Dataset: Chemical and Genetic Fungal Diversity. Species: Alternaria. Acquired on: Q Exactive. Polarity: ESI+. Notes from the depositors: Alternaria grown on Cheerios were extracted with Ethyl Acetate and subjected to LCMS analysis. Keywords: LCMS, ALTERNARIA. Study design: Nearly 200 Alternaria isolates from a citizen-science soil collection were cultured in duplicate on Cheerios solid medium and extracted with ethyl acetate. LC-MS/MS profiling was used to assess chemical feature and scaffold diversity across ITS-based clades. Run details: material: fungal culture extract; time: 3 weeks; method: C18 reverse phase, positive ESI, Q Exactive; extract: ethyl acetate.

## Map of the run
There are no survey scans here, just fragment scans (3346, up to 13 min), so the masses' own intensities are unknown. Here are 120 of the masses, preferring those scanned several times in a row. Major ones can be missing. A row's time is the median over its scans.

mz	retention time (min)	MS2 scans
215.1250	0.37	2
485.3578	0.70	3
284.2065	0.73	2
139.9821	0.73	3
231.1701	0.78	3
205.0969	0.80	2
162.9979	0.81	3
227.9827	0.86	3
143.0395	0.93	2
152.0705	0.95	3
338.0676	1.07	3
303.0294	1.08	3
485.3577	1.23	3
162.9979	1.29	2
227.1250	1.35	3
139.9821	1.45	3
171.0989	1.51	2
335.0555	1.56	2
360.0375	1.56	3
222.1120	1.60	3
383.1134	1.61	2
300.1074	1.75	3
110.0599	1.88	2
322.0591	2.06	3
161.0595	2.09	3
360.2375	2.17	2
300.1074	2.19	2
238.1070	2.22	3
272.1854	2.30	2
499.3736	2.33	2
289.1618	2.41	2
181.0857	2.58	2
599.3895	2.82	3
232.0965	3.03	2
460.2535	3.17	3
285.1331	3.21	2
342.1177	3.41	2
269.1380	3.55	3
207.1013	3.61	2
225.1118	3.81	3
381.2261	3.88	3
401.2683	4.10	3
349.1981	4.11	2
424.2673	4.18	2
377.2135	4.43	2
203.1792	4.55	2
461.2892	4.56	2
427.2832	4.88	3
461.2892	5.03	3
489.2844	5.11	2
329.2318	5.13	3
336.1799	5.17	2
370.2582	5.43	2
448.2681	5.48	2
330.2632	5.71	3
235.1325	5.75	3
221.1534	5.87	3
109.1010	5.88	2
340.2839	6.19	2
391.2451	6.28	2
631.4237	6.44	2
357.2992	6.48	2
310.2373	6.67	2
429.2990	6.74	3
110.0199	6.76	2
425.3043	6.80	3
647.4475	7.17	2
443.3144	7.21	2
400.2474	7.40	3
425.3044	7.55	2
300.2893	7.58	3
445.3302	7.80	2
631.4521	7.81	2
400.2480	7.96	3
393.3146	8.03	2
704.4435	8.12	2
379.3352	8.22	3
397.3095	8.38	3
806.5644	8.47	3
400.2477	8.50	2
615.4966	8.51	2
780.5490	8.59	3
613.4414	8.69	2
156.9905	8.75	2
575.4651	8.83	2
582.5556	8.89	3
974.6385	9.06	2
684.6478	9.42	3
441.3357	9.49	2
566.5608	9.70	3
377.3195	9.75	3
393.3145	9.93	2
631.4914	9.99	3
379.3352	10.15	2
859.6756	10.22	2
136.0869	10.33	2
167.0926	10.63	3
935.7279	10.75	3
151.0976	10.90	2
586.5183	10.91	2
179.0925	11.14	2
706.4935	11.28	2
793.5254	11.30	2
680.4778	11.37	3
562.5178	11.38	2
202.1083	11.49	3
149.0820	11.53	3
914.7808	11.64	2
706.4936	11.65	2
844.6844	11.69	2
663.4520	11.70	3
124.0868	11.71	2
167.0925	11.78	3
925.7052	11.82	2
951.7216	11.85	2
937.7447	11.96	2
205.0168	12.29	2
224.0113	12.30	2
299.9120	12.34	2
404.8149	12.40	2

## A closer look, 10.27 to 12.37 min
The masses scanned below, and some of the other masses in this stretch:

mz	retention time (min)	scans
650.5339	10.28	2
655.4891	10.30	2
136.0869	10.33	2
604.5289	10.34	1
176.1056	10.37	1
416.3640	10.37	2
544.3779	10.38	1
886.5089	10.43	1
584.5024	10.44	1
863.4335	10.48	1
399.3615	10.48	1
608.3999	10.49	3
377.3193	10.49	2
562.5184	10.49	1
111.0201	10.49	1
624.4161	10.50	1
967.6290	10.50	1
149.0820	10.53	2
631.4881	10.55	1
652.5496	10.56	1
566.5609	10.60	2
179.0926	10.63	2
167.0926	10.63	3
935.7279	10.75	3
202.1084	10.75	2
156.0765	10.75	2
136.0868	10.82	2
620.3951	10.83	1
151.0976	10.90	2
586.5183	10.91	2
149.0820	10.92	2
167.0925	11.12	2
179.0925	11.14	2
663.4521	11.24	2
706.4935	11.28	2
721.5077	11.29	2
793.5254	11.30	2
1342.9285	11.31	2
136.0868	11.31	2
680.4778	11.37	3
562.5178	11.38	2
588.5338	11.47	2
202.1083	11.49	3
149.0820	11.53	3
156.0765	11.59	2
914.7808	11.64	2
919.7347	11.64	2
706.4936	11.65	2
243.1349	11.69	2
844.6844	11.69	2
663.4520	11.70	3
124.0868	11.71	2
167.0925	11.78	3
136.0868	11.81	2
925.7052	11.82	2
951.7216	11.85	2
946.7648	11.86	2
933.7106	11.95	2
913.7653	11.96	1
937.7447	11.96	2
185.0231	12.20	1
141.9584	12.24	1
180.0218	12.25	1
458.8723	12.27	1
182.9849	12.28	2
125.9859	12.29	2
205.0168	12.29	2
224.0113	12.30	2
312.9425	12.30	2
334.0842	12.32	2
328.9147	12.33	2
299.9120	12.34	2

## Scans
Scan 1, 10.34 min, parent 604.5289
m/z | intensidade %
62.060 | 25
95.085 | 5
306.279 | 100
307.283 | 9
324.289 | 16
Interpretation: The ion is C38H70NO4+. A better scan would help confirm this.
Peak assignments: 324.289 = C20H38NO2+ | 306.279 = C20H36NO+ | 95.085 = C7H11+ | 62.060 = C2H8NO+

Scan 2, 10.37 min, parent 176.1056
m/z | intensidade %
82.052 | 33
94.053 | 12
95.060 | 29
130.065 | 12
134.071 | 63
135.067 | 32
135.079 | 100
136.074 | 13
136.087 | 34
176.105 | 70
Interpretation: Losses from the precursor: C2H6O to 130.065. Small ions: 136.087 C7H10N3+, 135.067 C6H7N4+, 134.071 C7H8N3+, 130.065 C9H8N+.

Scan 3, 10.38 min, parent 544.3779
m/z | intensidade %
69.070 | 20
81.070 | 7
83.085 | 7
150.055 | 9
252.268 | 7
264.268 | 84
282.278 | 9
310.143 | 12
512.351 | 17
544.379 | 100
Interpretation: Losses from the precursor: CH4O to 512.351. Formula candidates: C36H50NO3+, score 0.80. If C36H50NO3+: assigned product ions: 512.351 C35H46NO2+, 310.143 C19H20NO3+, 282.278 C18H36NO+, 264.268 C18H34N+, 252.268 C17H34N+, 150.055 C8H8NO2+, 83.085 C6H11+, 81.070 C6H9+, 69.070 C5H9+.

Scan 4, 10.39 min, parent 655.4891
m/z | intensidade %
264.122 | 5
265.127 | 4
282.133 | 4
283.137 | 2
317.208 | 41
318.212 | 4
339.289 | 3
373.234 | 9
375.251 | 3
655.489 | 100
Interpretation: Best ion formula, uncertain: C39H68NaO6+.
Peak assignments: 655.489 = C39H68NaO6+ precursor | 375.251 = C21H36NaO4+ | 373.234 = C21H34NaO4+ | 339.289 = C21H39O3+ | 317.208 = C18H30NaO3+

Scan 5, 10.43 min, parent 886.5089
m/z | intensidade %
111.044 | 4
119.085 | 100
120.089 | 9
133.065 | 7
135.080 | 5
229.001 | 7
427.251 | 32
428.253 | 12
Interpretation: Small ions: 135.080 C9H11O+, 119.085 C9H11+.

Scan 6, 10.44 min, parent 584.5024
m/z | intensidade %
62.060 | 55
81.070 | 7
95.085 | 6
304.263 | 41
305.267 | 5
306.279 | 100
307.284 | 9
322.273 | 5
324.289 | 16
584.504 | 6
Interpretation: A weak lead: Cer 36:3;O2, C36H67NO3, [M+Na]+. This ion alone may not settle the call.
Peak assignments: 584.504 = C36H67NNaO3+ precursor | 324.289 = C20H38NO2+ | 322.273 = C20H36NO2+ | 306.279 = C20H36NO+ | 304.263 = C20H34NO+ | 95.085 = C7H11+ | 81.070 = C6H9+ | 62.060 = C2H8NO+

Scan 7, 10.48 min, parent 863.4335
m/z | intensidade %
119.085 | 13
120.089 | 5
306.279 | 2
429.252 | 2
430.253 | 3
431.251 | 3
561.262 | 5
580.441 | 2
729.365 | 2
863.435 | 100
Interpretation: Small ions: 119.085 C9H11+.

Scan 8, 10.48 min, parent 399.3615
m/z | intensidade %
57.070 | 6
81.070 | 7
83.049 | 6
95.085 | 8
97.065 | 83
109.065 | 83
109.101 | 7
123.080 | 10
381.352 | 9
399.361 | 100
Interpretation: Tentatively campest-4-en-3-one, CC(C)C(C)CCC(C)C1CCC2C3CCC4=CC(=O)CCC4(C)C3CCC12C (C28H46O, [M+H]+). Likely class: Steroids and steroid derivatives.
Peak assignments: 399.361 = C28H47O+ precursor | 381.352 = C28H45+ | 123.080 = C8H11O+ | 109.101 = C8H13+ | 109.065 = C7H9O+ | 97.065 = C6H9O+ | 95.085 = C7H11+ | 83.049 = C5H7O+ | 81.070 = C6H9+ | 57.070 = C4H9+
Candidates for C28H46O [M+H]+, with the chance of each: campest-4-en-3-one, CC(C)C(C)CCC(C)C1CCC2C3CCC4=CC(=O)CCC4(C)C3CCC12C, p=0.69 | CCC(C)CCCC(C)C1CCC2C3CCC4=CC(=O)CCC4(C)C3CCC12C, p=0.03 | other, p=0.28

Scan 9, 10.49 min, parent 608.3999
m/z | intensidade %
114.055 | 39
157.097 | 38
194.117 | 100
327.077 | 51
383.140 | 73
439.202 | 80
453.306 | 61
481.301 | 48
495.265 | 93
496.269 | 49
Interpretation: Tentatively CCC(C)C1NC(=O)C2CCCN2C(=O)C(C(C)CC)OC(=O)CCNC(=O)C(C)N(C)C(=O)C(C(C)CC)N(C)C1=O or a related isomer (C31H53N5O7, [M+H]+).

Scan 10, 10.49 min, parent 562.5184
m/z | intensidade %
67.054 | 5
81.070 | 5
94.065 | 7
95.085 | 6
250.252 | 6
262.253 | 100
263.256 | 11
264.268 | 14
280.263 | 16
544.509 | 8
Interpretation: Comes out with scan 6, and together they fit one molecule, C36H67NO3, as [M+Na]+ there and [M+H]+ here. Likely the lipid Cer 36:3;O2 (C36H67NO3, [M+H]+).
Peak assignments: 544.509 = C36H66NO2+ | 280.263 = C18H34NO+ | 264.268 = C18H34N+ | 262.253 = C18H32N+ | 250.252 = C17H32N+ | 95.085 = C7H11+ | 94.065 = C6H8N+ | 81.070 = C6H9+ | 67.054 = C5H7+

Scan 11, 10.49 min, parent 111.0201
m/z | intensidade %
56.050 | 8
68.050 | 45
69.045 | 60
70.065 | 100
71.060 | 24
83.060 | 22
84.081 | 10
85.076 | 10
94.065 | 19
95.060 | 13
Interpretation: No annotation.

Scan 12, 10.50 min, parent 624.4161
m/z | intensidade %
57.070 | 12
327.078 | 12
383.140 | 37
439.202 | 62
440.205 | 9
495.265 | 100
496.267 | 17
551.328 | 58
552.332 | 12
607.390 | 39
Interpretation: Best ion formula, uncertain: C38H59NO4P+.
Peak assignments: 607.390 = C38H56O4P+ | 551.328 = C34H48O4P+ | 495.265 = C30H40O4P+ | 439.202 = C26H32O4P+ | 383.140 = C22H24O4P+ | 327.078 = C18H16O4P+ | 57.070 = C4H9+
Candidates for C38H55O4P [M+NH4]+, with the chance of each: CC(C)(C)c1ccc(OP(=O)(Oc2ccc(C(C)(C)C)cc2C(C)(C)C)Oc2ccc(C(C)(C)C)cc2C(C)(C)C)cc1 (in silico), p=0.17 | other, p=0.83

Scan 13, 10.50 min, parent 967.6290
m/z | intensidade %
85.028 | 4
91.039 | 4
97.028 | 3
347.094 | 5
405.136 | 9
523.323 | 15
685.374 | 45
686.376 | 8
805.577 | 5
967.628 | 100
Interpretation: Losses from the precursor: C6H10O5 to 805.577. Small ions: 97.028 C5H5O2+, 91.039 C3H7O3+, 85.028 C4H5O2+.

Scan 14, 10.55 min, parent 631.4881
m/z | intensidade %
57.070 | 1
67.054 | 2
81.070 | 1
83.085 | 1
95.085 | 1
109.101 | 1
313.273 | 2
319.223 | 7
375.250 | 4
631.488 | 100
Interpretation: Best ion formula, uncertain: C37H68NaO6+.
Peak assignments: 631.488 = C37H68NaO6+ precursor | 375.250 = C21H36NaO4+ | 319.223 = C18H32NaO3+ | 313.273 = C19H37O3+ | 109.101 = C8H13+ | 95.085 = C7H11+ | 83.085 = C6H11+ | 81.070 = C6H9+ | 67.054 = C5H7+ | 57.070 = C4H9+

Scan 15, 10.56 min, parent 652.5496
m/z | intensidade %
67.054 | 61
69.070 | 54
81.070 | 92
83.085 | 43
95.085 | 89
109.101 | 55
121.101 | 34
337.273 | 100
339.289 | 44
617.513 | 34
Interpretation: Best ion formula, uncertain: C39H74NO6+.
Peak assignments: 617.513 = C39H69O5+ | 339.289 = C21H39O3+ | 337.273 = C21H37O3+ | 109.101 = C8H13+ | 95.085 = C7H11+ | 83.085 = C6H11+ | 81.070 = C6H9+ | 69.070 = C5H9+ | 67.054 = C5H7+

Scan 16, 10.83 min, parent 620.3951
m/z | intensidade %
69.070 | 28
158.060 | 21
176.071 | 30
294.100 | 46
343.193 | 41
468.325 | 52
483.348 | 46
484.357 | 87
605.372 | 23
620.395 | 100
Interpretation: Small ions: 69.070 C5H9+.

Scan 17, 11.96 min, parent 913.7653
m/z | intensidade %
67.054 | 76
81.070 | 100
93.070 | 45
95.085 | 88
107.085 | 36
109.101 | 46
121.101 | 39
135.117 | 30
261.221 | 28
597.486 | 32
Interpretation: Best ion formula, uncertain: C57H102NO7+.

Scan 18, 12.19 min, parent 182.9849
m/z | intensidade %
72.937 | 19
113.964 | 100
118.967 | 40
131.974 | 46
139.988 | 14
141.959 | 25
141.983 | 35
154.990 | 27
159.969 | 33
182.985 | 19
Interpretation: Reads as inorganic or metal-containing ion.

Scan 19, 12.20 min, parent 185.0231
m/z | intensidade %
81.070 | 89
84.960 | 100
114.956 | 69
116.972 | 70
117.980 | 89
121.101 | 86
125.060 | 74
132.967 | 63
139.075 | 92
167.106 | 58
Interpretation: Reads as inorganic or metal-containing ion. A better scan would help confirm this.

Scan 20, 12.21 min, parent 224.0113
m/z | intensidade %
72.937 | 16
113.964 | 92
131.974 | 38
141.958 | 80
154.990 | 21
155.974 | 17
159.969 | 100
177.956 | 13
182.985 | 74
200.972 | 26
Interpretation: Reads as inorganic or metal-containing ion.

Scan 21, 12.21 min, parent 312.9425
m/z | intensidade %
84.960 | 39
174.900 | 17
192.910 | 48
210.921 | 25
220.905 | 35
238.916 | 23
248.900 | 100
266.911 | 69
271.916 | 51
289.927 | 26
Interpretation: Reads as inorganic or metal-containing ion.

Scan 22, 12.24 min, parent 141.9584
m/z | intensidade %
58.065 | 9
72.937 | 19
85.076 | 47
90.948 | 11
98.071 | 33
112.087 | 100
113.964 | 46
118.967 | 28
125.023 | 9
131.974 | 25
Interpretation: Likely iron adduct ion: FeC3H4NO2+.

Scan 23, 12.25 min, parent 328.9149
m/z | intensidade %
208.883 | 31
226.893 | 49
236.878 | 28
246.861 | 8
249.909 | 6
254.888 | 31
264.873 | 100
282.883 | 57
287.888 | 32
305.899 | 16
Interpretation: Reads as inorganic or metal-containing ion.

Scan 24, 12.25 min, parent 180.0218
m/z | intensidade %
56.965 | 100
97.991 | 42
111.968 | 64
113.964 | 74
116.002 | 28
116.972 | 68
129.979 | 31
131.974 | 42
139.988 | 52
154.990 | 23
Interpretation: Reads as inorganic or metal-containing ion.

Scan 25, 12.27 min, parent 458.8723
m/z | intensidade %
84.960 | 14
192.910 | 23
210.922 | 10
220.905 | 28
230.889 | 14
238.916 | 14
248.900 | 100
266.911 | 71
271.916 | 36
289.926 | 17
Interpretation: Reads as inorganic or metal-containing ion.

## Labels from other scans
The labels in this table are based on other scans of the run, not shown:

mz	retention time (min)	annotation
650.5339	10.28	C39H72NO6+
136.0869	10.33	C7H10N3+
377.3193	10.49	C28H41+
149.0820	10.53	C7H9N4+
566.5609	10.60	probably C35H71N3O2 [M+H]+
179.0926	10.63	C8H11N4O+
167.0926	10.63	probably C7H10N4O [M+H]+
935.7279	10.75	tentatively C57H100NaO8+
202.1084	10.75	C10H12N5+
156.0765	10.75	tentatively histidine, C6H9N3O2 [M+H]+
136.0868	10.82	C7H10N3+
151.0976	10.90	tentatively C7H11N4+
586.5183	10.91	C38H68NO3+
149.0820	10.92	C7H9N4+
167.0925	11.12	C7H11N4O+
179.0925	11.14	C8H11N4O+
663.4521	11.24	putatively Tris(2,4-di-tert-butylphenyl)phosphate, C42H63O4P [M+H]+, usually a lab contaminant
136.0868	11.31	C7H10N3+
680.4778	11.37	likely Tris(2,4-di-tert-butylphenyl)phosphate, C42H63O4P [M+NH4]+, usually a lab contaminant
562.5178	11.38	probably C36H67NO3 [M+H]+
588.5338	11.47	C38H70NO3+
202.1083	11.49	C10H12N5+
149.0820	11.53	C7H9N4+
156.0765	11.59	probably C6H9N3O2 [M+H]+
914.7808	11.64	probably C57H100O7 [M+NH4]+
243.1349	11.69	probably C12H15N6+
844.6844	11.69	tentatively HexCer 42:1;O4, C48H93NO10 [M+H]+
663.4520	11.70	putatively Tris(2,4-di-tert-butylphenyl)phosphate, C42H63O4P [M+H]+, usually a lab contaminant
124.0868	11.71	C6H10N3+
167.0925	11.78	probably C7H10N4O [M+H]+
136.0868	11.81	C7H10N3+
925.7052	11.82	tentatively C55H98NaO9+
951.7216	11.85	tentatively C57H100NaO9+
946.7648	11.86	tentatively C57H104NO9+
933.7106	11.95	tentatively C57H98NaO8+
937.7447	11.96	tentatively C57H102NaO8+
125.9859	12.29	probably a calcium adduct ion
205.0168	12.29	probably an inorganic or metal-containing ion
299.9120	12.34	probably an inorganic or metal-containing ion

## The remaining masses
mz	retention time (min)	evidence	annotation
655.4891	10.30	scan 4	tentatively C39H68NaO6+
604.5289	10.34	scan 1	probably C38H70NO4+
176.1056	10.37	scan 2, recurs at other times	unlabelled (perhaps background, or a peak's tail)
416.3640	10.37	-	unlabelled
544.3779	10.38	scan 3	unlabelled
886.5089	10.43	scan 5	unlabelled
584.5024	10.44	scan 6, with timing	probably [M+Na]+ of the molecule that gives 562.5184 (likely Cer 36:3;O2)
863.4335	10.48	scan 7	unlabelled
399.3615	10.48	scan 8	tentatively campest-4-en-3-one, C28H46O [M+H]+
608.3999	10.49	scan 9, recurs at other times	tentatively CCC(C)C1NC(=O)C2CCCN2C(=O)C(C(C)CC)OC(=O)CCNC(=O)C(C)N(C)C(=O)C(C(C)CC)N(C)C1=O or an isomer, C31H53N5O7 [M+H]+ (perhaps background, or a peak's tail)
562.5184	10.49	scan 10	likely Cer 36:3;O2, C36H67NO3 [M+H]+
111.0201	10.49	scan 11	unlabelled
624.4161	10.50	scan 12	tentatively C38H59NO4P+
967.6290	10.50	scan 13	unlabelled
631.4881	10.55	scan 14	tentatively C37H68NaO6+
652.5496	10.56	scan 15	tentatively C39H74NO6+
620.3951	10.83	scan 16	unlabelled
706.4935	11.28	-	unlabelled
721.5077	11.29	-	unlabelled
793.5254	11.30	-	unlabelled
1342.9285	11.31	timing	probably [2M+NH4]+ of the molecule that gives 663.4521 (putatively Tris(2,4-di-tert-butylphenyl)phosphate), usually a lab contaminant
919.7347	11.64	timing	probably [M+Na]+ of the molecule that gives 914.7808 (C57H100O7)
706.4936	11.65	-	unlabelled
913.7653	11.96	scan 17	perhaps an isotope peak of C57H102NO7+
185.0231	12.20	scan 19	probably an inorganic or metal-containing ion
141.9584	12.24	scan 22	probably an iron adduct ion
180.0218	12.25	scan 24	probably an inorganic or metal-containing ion
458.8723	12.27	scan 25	probably an inorganic or metal-containing ion
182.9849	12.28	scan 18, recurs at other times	probably an inorganic or metal-containing ion (perhaps background, or a peak's tail)
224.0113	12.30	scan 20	probably an inorganic or metal-containing ion
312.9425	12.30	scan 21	probably an inorganic or metal-containing ion
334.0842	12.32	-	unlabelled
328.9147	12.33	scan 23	probably an inorganic or metal-containing ion

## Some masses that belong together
- At 10.49 min, 2 masses probably come from one molecule, likely Cer 36:3;O2 (C36H67NO3): 562.5184 [M+H]+ and 584.5024 [M+Na]+.
- At 11.24 min, 2 masses probably come from one molecule, putatively Tris(2,4-di-tert-butylphenyl)phosphate (C42H63O4P), usually a lab contaminant: 663.4521 [M+H]+ and 1342.9285 [2M+NH4]+.
- At 11.64 min, 2 masses probably come from one molecule, C57H100O7: 914.7808 [M+NH4]+ and 919.7347 [M+Na]+.